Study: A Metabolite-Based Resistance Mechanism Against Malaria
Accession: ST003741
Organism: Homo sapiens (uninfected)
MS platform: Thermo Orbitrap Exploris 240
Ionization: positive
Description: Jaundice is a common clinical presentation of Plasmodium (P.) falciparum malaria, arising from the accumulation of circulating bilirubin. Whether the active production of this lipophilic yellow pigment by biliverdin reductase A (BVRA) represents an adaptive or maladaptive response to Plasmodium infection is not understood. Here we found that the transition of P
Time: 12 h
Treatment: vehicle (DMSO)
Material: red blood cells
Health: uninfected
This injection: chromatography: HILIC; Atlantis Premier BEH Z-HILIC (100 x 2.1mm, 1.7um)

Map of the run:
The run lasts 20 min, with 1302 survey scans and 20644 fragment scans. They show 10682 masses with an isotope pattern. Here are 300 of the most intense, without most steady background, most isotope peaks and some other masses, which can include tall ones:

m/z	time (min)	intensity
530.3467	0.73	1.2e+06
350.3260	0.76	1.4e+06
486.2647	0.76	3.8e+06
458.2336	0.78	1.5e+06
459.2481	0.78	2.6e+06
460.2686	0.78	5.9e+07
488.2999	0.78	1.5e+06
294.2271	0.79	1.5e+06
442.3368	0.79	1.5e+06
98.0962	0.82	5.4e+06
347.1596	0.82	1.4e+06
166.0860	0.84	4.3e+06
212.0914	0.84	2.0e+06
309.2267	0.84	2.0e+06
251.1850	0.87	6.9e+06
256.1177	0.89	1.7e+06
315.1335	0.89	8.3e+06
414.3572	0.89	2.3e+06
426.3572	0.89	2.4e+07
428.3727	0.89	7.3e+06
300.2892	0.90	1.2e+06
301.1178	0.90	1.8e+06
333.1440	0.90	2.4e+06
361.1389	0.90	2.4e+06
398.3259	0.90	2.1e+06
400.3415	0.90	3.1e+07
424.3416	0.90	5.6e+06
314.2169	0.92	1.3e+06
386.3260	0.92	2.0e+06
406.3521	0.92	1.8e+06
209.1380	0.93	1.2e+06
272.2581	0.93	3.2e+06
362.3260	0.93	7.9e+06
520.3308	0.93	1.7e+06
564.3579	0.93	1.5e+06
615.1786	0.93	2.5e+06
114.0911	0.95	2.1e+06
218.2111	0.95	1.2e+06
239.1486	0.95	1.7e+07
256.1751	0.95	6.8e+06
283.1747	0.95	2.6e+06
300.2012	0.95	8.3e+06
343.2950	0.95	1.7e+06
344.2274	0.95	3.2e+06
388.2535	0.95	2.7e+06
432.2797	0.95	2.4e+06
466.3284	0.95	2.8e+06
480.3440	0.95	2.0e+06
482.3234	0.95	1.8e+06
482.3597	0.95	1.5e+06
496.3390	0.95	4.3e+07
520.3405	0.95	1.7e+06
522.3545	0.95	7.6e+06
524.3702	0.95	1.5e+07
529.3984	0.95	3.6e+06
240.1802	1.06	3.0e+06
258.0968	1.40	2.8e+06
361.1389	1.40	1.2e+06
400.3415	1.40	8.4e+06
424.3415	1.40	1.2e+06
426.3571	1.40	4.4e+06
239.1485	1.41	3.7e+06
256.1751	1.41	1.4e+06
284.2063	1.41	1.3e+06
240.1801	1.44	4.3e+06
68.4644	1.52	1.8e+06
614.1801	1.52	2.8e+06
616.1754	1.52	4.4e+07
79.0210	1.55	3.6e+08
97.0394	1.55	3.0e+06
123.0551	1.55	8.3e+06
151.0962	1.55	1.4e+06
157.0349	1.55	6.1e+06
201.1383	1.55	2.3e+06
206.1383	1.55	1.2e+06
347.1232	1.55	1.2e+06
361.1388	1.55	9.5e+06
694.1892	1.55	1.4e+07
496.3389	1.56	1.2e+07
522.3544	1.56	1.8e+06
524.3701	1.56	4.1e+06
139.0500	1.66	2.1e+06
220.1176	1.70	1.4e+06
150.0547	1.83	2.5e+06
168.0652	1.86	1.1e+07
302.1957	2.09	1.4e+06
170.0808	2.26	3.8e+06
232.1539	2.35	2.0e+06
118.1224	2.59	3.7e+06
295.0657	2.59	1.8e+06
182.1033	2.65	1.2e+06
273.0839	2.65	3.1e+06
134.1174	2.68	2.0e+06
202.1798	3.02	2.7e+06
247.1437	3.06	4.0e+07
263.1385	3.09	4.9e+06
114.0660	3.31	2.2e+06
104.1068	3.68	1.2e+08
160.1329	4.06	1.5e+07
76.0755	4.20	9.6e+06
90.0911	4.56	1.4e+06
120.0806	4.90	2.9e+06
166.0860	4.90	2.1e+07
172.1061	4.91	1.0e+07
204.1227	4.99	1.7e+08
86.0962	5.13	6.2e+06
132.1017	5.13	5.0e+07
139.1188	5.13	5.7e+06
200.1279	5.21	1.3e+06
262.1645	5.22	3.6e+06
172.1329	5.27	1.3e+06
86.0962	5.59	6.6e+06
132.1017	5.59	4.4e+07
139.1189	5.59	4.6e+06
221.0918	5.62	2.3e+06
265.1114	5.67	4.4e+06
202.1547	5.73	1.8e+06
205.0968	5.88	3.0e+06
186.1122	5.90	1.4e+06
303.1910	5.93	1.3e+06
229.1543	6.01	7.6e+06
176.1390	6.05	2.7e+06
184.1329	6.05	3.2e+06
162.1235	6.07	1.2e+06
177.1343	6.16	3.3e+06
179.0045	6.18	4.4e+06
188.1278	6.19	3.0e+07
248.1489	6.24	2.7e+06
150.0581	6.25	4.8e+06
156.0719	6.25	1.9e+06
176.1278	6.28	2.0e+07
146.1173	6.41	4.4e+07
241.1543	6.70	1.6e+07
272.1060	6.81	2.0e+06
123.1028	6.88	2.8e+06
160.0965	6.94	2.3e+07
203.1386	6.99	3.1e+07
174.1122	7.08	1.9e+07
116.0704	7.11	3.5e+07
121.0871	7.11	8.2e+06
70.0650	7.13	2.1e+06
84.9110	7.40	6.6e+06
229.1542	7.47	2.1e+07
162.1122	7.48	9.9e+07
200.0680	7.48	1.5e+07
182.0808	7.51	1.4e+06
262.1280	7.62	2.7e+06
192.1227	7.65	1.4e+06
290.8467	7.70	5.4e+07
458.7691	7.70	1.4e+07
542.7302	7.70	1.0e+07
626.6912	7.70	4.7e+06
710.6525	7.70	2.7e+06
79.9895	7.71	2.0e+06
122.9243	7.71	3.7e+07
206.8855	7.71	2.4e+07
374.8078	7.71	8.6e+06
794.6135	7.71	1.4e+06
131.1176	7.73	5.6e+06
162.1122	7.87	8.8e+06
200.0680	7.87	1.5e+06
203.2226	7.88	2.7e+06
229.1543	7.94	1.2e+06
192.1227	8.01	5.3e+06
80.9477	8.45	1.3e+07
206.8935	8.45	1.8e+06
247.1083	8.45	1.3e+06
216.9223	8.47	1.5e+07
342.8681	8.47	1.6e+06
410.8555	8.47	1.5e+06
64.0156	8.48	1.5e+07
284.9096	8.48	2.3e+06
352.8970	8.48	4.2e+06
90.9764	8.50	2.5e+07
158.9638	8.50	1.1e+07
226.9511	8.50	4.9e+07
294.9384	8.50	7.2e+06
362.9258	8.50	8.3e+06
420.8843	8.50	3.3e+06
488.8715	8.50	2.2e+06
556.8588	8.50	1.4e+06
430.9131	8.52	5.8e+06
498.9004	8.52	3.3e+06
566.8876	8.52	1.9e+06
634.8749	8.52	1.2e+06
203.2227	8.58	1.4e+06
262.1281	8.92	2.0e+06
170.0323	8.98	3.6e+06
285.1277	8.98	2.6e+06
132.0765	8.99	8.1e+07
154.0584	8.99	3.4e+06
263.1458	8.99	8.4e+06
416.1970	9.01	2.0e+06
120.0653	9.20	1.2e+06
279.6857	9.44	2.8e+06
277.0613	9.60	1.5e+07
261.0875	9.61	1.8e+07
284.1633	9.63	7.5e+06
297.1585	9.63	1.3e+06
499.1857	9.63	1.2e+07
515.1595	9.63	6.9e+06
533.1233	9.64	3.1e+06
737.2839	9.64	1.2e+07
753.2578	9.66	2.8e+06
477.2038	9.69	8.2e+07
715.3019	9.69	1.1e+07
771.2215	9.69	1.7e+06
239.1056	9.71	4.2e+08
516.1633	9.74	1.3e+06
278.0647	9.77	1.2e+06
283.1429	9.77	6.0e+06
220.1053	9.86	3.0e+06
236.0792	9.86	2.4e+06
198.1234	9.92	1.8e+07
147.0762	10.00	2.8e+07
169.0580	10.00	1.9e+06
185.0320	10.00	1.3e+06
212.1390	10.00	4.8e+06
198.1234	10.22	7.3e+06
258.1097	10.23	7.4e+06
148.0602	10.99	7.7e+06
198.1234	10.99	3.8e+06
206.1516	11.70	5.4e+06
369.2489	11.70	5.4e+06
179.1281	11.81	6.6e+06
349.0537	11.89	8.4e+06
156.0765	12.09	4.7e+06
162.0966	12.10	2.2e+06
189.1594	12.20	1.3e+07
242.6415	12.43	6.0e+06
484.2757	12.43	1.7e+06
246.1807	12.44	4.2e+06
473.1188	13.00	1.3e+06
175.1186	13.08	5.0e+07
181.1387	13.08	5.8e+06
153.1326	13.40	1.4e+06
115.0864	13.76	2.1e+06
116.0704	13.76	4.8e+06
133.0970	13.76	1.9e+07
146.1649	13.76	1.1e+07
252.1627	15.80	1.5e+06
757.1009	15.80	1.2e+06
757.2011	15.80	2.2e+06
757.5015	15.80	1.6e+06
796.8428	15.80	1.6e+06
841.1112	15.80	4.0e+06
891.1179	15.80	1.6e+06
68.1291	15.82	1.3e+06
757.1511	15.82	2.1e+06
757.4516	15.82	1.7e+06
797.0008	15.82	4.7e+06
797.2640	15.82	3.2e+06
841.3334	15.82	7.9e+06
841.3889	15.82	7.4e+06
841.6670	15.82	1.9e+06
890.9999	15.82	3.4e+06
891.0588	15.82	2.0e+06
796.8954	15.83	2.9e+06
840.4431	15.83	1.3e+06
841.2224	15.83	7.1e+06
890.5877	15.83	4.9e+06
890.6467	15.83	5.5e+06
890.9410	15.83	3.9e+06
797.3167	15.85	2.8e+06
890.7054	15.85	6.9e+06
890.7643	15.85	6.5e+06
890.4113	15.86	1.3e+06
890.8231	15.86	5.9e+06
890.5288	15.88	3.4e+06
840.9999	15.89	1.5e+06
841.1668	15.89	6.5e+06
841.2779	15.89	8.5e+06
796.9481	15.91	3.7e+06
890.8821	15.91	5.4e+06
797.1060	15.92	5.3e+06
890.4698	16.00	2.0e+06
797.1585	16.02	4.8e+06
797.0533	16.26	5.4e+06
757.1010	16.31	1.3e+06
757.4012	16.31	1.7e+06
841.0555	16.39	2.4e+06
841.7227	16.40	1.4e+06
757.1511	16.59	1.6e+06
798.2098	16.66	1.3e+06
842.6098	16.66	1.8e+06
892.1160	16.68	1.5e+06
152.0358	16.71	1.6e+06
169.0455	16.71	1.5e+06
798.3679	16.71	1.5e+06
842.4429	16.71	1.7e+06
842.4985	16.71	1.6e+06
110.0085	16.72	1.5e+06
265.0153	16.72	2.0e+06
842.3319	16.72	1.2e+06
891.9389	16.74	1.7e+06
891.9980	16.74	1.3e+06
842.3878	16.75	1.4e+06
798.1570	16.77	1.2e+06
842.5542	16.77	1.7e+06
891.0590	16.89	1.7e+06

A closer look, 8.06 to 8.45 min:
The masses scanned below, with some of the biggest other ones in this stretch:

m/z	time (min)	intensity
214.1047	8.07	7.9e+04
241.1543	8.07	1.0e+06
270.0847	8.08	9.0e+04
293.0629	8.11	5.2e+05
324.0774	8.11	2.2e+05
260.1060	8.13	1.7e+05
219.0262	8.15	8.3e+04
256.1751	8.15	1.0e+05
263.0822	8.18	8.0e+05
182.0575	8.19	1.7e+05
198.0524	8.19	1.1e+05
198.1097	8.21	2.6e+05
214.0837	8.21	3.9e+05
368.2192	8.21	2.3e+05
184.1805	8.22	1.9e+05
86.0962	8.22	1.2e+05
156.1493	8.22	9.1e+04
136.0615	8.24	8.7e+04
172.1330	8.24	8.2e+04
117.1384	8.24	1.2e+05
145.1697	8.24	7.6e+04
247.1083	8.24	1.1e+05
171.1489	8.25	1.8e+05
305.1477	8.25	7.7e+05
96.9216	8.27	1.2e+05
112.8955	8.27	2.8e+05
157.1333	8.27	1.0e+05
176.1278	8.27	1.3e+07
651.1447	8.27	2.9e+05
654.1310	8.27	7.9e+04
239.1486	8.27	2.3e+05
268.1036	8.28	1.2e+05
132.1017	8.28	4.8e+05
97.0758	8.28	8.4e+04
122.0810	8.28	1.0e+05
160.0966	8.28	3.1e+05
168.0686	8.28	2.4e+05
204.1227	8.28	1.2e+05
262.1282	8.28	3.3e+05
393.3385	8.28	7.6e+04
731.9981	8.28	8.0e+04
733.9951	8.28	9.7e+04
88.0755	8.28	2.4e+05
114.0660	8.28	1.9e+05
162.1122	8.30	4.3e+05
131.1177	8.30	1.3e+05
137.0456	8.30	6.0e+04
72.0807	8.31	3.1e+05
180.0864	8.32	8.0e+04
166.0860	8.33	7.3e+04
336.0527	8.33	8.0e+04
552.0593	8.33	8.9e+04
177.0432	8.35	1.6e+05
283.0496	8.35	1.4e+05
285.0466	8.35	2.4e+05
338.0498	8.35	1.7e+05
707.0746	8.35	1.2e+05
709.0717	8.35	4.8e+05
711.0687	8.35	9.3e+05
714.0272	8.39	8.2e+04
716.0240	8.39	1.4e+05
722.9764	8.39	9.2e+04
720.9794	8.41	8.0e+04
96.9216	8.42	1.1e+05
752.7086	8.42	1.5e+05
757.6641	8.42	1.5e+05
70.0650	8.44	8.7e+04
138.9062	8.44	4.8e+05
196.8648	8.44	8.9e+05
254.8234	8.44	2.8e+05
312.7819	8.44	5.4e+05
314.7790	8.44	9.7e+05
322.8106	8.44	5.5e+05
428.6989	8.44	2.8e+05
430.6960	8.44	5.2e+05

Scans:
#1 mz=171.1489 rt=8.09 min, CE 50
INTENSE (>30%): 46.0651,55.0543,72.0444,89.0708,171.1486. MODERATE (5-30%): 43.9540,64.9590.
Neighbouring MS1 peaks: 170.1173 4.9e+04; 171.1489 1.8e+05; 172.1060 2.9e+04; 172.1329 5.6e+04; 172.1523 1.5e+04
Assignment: 3-Cyclohexyl-1,1-dimethylurea, CN(C)C(=O)NC1CCCCC1; C9H18N2O, [M+H]+. No standard was run. Likely class: Organic carbonic acids and derivatives.
Peak formulas, by exact mass: m/z 46.0651 C2H8N+; m/z 55.0543 C4H7+; m/z 72.0444 C3H6NO+; m/z 89.0708 C3H9N2O+; m/z 171.1486 C9H19N2O+ precursor
Structure candidates for C9H18N2O [M+H]+, most likely first: 0.90 3-Cyclohexyl-1,1-dimethylurea, CN(C)C(=O)NC1CCCCC1; 0.10 none of these

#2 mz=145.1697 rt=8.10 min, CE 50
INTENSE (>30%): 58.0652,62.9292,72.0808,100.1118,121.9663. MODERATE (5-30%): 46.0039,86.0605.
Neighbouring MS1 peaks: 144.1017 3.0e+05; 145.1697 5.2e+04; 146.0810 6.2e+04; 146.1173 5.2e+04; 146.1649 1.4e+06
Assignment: Ion C8H21N2+, likely [M+H]+ of C8H20N2; structure open. Likely class: Organonitrogen compounds.
Peak formulas, by exact mass: m/z 58.0652 C3H8N+; m/z 72.0808 C4H10N+; m/z 100.1118 C6H14N+
Structure candidates for C8H20N2 [M+H]+, most likely first: 0.12 1-N,1-N,3-N,3-N-tetramethylbutane-1,3-diamine, CC(CCN(C)C)N(C)C; 0.03 1-N,3-N-diethylbutane-1,3-diamine, CCNCCC(C)NCC; 0.85 none of these

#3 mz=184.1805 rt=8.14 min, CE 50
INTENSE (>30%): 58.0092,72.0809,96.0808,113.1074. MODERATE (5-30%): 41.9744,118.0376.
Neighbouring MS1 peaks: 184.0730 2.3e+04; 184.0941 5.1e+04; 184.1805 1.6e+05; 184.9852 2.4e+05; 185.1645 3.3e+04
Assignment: Ion formula C10H22N3+; adduct and structure open.
Peak formulas, by exact mass: m/z 72.0809 C4H10N+; m/z 96.0808 C6H10N+; m/z 113.1074 C6H13N2+

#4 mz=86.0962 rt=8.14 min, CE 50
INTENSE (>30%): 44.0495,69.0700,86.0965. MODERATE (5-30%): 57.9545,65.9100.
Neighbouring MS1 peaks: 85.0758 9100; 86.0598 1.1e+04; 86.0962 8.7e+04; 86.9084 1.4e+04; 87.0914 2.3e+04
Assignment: Ion formula C5H12N+; adduct and structure open. May be an in-source fragment.
Peak formulas, by exact mass: m/z 44.0495 C2H6N+; m/z 69.0700 C5H9+; m/z 86.0965 C5H12N+ precursor

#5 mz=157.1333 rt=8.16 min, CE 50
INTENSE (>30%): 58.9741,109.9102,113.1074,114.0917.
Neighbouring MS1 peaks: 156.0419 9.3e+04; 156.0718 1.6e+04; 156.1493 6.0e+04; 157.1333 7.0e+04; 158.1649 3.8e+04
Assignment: Ion formula C8H17N2O+; adduct and structure open.
Peak formulas, by exact mass: m/z 113.1074 C6H13N2+; m/z 114.0917 C6H12NO+

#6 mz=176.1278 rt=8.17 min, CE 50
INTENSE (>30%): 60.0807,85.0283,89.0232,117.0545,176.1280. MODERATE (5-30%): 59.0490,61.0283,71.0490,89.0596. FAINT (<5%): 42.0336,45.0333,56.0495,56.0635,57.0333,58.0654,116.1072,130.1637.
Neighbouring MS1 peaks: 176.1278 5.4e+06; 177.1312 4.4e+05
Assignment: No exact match. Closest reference: Carnitine, C[N+](C)(C)CC(O)CC(=O)[O-] ([M+H]+ 162.1125), shifted by +14.0157 (+CH2). (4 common, 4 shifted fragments) Ion C8H18NO3+, neutral C8H17NO3. The scaffold is a hypothesis.
Peak formulas, by exact mass: m/z 57.0333 C3H5O+; m/z 58.0654 C3H8N+; m/z 60.0807 C3H10N+; m/z 61.0283 C2H5O2+; m/z 71.0490 C4H7O+; m/z 85.0283 C4H5O2+; m/z 116.1072 C6H14NO+; m/z 117.0545 C5H9O3+; m/z 176.1280 C8H18NO3+ precursor

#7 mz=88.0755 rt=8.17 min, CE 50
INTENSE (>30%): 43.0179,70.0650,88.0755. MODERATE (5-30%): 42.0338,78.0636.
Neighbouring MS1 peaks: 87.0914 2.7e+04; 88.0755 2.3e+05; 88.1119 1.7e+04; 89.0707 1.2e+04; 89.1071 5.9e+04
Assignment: Ion C4H10NO+, likely [M+H]+ of C4H9NO; structure open.
Peak formulas, by exact mass: m/z 42.0338 C2H4N+; m/z 43.0179 C2H3O+; m/z 70.0650 C4H8N+; m/z 88.0755 C4H10NO+ precursor
Structure candidates for C4H9NO [M+H]+, most likely first: 0.10 Dimethylacetamide, CC(=O)N(C)C; 0.06 N-ethylacetamide, CCNC(C)=O; 0.04 2-(1-Aziridinyl)ethanol, OCCN1CC1; 0.80 none of these

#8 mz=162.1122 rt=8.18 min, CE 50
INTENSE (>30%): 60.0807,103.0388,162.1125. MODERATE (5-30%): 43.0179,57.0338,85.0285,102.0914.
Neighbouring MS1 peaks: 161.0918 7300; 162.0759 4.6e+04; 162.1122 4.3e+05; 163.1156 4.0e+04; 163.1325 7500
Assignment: Ion formula C7H16NO3+; adduct and structure open. Likely class: Organonitrogen compounds.
Peak formulas, by exact mass: m/z 43.0179 C2H3O+; m/z 57.0338 C3H5O+; m/z 60.0807 C3H10N+; m/z 85.0285 C4H5O2+; m/z 102.0914 C5H12NO+; m/z 103.0388 C4H7O3+; m/z 162.1125 C7H16NO3+ precursor

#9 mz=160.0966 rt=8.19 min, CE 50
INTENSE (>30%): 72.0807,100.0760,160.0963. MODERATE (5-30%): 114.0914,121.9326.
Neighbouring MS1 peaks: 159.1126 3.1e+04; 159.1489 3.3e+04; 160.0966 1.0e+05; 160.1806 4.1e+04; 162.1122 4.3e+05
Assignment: Ion C7H14NO3+, likely [M+H]+ of C7H13NO3; structure open.
Peak formulas, by exact mass: m/z 72.0807 C4H10N+; m/z 100.0760 C5H10NO+; m/z 114.0914 C6H12NO+; m/z 160.0963 C7H14NO3+ precursor

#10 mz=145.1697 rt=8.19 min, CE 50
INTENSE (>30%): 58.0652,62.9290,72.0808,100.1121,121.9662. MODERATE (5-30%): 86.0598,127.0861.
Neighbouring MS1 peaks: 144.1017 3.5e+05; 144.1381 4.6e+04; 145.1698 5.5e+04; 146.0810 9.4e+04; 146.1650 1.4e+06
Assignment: Ion C8H21N2+, likely [M+H]+ of C8H20N2; structure open. Likely class: Organonitrogen compounds.
Peak formulas, by exact mass: m/z 58.0652 C3H8N+; m/z 72.0808 C4H10N+; m/z 100.1121 C6H14N+
Structure candidates for C8H20N2 [M+H]+, most likely first: 0.12 1-N,1-N,3-N,3-N-tetramethylbutane-1,3-diamine, CC(CCN(C)C)N(C)C; 0.03 1-N,3-N-diethylbutane-1,3-diamine, CCNCCC(C)NCC; 0.85 none of these

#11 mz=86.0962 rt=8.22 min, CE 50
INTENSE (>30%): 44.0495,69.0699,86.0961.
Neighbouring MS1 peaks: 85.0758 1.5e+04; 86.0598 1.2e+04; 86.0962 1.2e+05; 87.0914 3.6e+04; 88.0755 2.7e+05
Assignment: Ion formula C5H12N+; adduct and structure open. May be an in-source fragment.
Peak formulas, by exact mass: m/z 44.0495 C2H6N+; m/z 69.0699 C5H9+; m/z 86.0961 C5H12N+ precursor

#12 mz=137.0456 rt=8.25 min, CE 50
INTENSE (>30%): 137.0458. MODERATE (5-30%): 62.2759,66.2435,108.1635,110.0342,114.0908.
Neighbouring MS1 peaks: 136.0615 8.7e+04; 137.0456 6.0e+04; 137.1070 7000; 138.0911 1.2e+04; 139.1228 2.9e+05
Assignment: Ion formula C5H5N4O+; adduct and structure open. A better scan would help confirm this.

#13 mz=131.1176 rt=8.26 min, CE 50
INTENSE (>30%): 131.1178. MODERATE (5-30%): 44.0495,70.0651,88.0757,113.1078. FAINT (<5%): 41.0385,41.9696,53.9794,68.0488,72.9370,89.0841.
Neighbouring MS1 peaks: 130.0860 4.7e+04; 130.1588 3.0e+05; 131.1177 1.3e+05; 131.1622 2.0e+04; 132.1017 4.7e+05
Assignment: [M+H]+ of C6H14N2O, probably 1-Piperazineethanol, OCCN1CCNCC1.
Peak formulas, by exact mass: m/z 41.0385 C3H5+; m/z 44.0495 C2H6N+; m/z 68.0488 C4H6N+; m/z 70.0651 C4H8N+; m/z 88.0757 C4H10NO+; m/z 113.1078 C6H13N2+; m/z 131.1178 C6H15N2O+ precursor
Structure candidates for C6H14N2O [M+H]+, most likely first: 0.83 1-Piperazineethanol, OCCN1CCNCC1; 0.17 none of these

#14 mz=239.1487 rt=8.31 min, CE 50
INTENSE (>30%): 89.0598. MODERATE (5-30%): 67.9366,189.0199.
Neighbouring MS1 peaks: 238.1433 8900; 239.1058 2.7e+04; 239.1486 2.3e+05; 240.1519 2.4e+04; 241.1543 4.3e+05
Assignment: [M+H]+ of C10H22O6; best candidate, uncertain: pentaethylene glycol, OCCOCCOCCOCCOCCO.
Peak formulas, by exact mass: m/z 89.0598 C4H9O2+
Structure candidates for C10H22O6 [M+H]+, most likely first: 0.52 pentaethylene glycol, OCCOCCOCCOCCOCCO; 0.48 none of these

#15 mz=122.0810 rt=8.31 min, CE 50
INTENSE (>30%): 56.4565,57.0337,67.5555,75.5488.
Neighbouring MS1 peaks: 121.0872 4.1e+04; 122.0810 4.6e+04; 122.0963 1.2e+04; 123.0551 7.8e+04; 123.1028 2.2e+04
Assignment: Best ion formula, uncertain: C4H12NO3+. Another ion of the same compound would help confirm this.

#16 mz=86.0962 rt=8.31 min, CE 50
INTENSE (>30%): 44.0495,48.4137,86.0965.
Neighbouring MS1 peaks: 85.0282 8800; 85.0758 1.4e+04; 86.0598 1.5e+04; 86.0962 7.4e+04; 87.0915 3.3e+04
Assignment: Ion C5H12N+, likely [M+H]+ of C5H11N; structure open. A better scan would help confirm this.
Peak formulas, by exact mass: m/z 44.0495 C2H6N+; m/z 86.0965 C5H12N+ precursor
Structure candidates, most likely first: 0.28 Piperidine, C1CCNCC1 as [M+H]+; 0.05 4-aminopentan-2-ol, CC(N)CC(C)O as [M+H-H2O]+; 0.03 3-methylbutan-1-imine, CC(C)CC=N as [M+H]+; 0.64 none of these

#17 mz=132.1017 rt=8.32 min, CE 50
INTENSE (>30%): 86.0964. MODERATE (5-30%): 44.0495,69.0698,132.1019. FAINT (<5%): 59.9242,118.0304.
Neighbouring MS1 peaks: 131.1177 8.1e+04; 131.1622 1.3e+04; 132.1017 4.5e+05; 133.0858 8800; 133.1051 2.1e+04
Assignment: [M+H]+ of C6H13NO2; probably Leucine, CC(C)CC(N)C(=O)O or a near isomer. Likely class: Carboxylic acids and derivatives.
Peak formulas, by exact mass: m/z 44.0495 C2H6N+; m/z 69.0698 C5H9+; m/z 86.0964 C5H12N+; m/z 132.1019 C6H14NO2+ precursor

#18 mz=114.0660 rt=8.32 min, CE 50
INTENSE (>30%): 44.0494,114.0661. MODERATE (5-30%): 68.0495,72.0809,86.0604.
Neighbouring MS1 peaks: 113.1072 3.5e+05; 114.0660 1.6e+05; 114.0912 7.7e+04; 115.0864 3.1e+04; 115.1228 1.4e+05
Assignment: [M+H]+ of C4H7N3O, probably Creatinine, CN1CC(=O)NC1=N. Likely class: Carboxylic acids and derivatives.
Peak formulas, by exact mass: m/z 44.0494 C2H6N+; m/z 114.0661 C4H8N3O+ precursor
Structure candidates for C4H7N3O [M+H]+, most likely first: 0.86 Creatinine, CN1CC(=O)NC1=N; 0.14 none of these

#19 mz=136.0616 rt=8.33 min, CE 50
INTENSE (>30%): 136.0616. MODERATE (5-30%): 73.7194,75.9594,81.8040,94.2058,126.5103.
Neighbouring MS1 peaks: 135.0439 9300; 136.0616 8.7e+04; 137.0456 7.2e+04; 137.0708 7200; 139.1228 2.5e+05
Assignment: Ion formula C5H6N5+; adduct and structure open. A better scan would help confirm this.

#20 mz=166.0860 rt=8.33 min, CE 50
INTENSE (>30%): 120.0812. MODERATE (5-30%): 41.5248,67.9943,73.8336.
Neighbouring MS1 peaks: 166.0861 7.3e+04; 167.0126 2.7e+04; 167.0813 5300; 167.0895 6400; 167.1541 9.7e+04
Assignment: Ion C9H12NO2+, likely [M+H]+ of C9H11NO2; structure open. A better scan would help confirm this.
Peak formulas, by exact mass: m/z 120.0812 C8H10N+
Structure candidates for C9H11NO2 [M+H]+, most likely first: 0.13 Phenylalanine, NC(Cc1ccccc1)C(=O)O; 0.87 none of these

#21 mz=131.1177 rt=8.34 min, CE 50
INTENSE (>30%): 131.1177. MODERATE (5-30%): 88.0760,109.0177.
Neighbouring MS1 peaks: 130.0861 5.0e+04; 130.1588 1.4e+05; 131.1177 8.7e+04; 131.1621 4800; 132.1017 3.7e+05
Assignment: Ion C6H15N2O+, likely [M+H]+ of C6H14N2O; structure open.
Peak formulas, by exact mass: m/z 88.0760 C4H10NO+; m/z 131.1177 C6H15N2O+ precursor

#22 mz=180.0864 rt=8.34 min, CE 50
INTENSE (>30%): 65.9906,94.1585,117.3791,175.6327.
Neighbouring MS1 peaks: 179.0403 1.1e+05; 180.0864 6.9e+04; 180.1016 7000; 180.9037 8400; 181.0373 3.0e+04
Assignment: Ion formula C6H14NO5+; adduct and structure open. Another ion of the same compound would help confirm this. Some main peaks are unassigned, so the spectrum may be mixed.

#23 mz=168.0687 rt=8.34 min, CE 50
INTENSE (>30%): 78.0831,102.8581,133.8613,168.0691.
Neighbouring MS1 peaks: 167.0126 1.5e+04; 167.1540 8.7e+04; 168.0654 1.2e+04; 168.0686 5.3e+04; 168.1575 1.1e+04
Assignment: Best ion formula, uncertain: C5H14NO3S+. A better scan would help confirm this. Some main peaks are unassigned, so the spectrum may be mixed.

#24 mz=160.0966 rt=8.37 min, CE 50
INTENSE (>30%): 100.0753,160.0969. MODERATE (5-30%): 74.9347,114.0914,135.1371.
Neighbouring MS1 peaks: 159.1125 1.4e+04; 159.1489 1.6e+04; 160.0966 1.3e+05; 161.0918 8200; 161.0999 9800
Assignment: Ion C7H14NO3+, likely [M+H]+ of C7H13NO3; structure open.
Peak formulas, by exact mass: m/z 100.0753 C5H10NO+; m/z 114.0914 C6H12NO+; m/z 160.0969 C7H14NO3+ precursor
Structure candidates for C7H13NO3 [M+H]+, most likely first: 0.19 C2:0 N-Acyl 5-aminovaleric acid, CC(=O)NCCCCC(=O)O; 0.81 none of these

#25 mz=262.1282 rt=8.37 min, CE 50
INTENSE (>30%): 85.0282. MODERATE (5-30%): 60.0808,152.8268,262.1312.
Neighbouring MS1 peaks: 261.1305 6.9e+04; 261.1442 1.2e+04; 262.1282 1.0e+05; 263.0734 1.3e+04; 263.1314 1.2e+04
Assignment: Tentatively the lipid CAR 4:1;O2 (C11H19NO6, [M+H]+).
Peak formulas, by exact mass: m/z 60.0808 C3H10N+; m/z 85.0282 C4H5O2+; m/z 262.1312 C11H20NO6+ precursor

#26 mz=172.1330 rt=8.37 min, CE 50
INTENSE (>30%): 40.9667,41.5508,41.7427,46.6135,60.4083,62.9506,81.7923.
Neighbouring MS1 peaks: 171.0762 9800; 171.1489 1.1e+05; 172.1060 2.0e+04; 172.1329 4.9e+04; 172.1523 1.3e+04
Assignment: Ion formula C9H18NO2+; adduct and structure open. A better scan would help confirm this. Some main peaks are unassigned, so the spectrum may be mixed. The spectrum may be mixed.

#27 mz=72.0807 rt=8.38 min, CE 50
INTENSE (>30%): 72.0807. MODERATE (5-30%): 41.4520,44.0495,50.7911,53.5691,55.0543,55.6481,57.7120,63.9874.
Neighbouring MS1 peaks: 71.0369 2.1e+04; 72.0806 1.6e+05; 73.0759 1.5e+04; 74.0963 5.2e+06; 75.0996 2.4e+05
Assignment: Ion C4H10N+, likely [M+H]+ of C4H9N; structure open.

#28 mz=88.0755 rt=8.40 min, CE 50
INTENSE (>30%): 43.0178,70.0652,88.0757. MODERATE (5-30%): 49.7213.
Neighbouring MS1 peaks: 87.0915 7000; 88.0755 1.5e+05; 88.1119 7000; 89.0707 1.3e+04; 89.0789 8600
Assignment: Ion C4H10NO+, likely [M+H]+ of C4H9NO; structure open.
Peak formulas, by exact mass: m/z 43.0178 C2H3O+; m/z 70.0652 C4H8N+; m/z 88.0757 C4H10NO+ precursor
Structure candidates for C4H9NO [M+H]+, most likely first: 0.12 Dimethylacetamide, CC(=O)N(C)C; 0.07 3-aminobutan-2-one, CC(=O)C(C)N; 0.04 pyrrolidin-3-ol, OC1CCNC1; 0.03 2-(1-Aziridinyl)ethanol, OCCN1CC1; 0.74 none of these

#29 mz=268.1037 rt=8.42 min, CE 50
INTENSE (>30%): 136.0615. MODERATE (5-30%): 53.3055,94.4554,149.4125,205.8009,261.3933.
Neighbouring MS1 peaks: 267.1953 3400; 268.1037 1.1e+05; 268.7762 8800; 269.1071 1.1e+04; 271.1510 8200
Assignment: Ion formula C10H14N5O4+; adduct and structure open. A better scan would help confirm this.
Peak formulas, by exact mass: m/z 136.0615 C5H6N5+
Structure candidates for C10H13N5O4 [M+H]+, most likely first: 0.20 2-(hydroxymethyl)-5-(2-imino-1H-purin-9-yl)oxolane-3,4-diol, N=c1nc2c(c[nH]1)ncn2C1OC(CO)C(O)C1O; 0.05 Adenosine, Nc1ncnc2c1ncn2C1OC(CO)C(O)C1O; 0.04 2-(6-aminopurin-9-yl)oxane-3,4,5-triol, Nc1ncnc2c1ncn2C1OCC(O)C(O)C1O; 0.71 none of these

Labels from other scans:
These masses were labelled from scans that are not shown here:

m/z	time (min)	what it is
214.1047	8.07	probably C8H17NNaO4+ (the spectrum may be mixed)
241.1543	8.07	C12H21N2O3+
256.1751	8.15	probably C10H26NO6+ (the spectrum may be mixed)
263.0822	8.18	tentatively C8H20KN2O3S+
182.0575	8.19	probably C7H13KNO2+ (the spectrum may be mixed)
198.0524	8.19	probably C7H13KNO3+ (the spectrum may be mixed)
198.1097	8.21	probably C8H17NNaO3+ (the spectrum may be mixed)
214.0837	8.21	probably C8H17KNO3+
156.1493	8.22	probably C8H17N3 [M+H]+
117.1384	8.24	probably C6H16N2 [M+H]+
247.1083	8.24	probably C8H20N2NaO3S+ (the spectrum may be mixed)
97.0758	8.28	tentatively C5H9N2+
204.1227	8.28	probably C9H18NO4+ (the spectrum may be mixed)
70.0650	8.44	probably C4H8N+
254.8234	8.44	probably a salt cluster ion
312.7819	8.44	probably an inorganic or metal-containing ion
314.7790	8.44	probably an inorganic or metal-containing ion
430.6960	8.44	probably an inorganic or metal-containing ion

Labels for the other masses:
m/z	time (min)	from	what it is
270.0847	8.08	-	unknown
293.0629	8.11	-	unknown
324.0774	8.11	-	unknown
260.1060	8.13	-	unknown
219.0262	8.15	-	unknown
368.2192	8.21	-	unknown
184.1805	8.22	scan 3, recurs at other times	C10H22N3+ (perhaps background, or a peak's tail)
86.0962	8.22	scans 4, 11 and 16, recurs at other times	probably C5H11N [M+H]+ (perhaps background, or a peak's tail)
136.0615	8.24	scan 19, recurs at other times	probably C5H6N5+ (perhaps background, or a peak's tail)
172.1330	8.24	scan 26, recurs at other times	probably C9H18NO2+ (the spectrum may be mixed) (perhaps background, or a peak's tail)
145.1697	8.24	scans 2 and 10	probably C8H20N2 [M+H]+
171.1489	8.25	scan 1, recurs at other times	3-Cyclohexyl-1,1-dimethylurea, C9H18N2O [M+H]+ (perhaps background, or a peak's tail)
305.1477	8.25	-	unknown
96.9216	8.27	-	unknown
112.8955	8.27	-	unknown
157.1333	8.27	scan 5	C8H17N2O+
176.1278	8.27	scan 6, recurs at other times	probably C8H17NO3 [M+H]+ (perhaps background, or a peak's tail)
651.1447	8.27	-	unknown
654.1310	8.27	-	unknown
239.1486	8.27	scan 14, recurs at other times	tentatively pentaethylene glycol, C10H22O6 [M+H]+, usually a lab contaminant (perhaps background, or a peak's tail)
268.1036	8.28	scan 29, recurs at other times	probably C10H14N5O4+ (perhaps background, or a peak's tail)
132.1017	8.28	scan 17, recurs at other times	likely Leucine or an isomer, C6H13NO2 [M+H]+ (perhaps background, or a peak's tail)
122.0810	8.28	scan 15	tentatively C4H12NO3+
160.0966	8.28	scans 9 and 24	probably C7H13NO3 [M+H]+
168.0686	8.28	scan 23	tentatively C5H14NO3S+ (the spectrum may be mixed)
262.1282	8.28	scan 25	tentatively CAR 4:1;O2, C11H19NO6 [M+H]+
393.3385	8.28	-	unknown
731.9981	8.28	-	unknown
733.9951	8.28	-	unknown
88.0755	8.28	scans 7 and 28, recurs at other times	probably C4H9NO [M+H]+ (perhaps background, or a peak's tail)
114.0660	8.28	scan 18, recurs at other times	likely Creatinine, C4H7N3O [M+H]+ (perhaps background, or a peak's tail)
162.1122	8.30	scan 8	C7H16NO3+
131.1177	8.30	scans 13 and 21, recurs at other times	likely 1-Piperazineethanol, C6H14N2O [M+H]+, usually a lab contaminant (perhaps background, or a peak's tail)
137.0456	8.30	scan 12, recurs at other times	probably C5H5N4O+ (perhaps background, or a peak's tail)
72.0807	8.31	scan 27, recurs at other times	probably C4H9N [M+H]+ (perhaps background, or a peak's tail)
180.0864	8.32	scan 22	probably C6H14NO5+ (the spectrum may be mixed)
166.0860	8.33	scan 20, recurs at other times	probably C9H11NO2 [M+H]+ (perhaps background, or a peak's tail)
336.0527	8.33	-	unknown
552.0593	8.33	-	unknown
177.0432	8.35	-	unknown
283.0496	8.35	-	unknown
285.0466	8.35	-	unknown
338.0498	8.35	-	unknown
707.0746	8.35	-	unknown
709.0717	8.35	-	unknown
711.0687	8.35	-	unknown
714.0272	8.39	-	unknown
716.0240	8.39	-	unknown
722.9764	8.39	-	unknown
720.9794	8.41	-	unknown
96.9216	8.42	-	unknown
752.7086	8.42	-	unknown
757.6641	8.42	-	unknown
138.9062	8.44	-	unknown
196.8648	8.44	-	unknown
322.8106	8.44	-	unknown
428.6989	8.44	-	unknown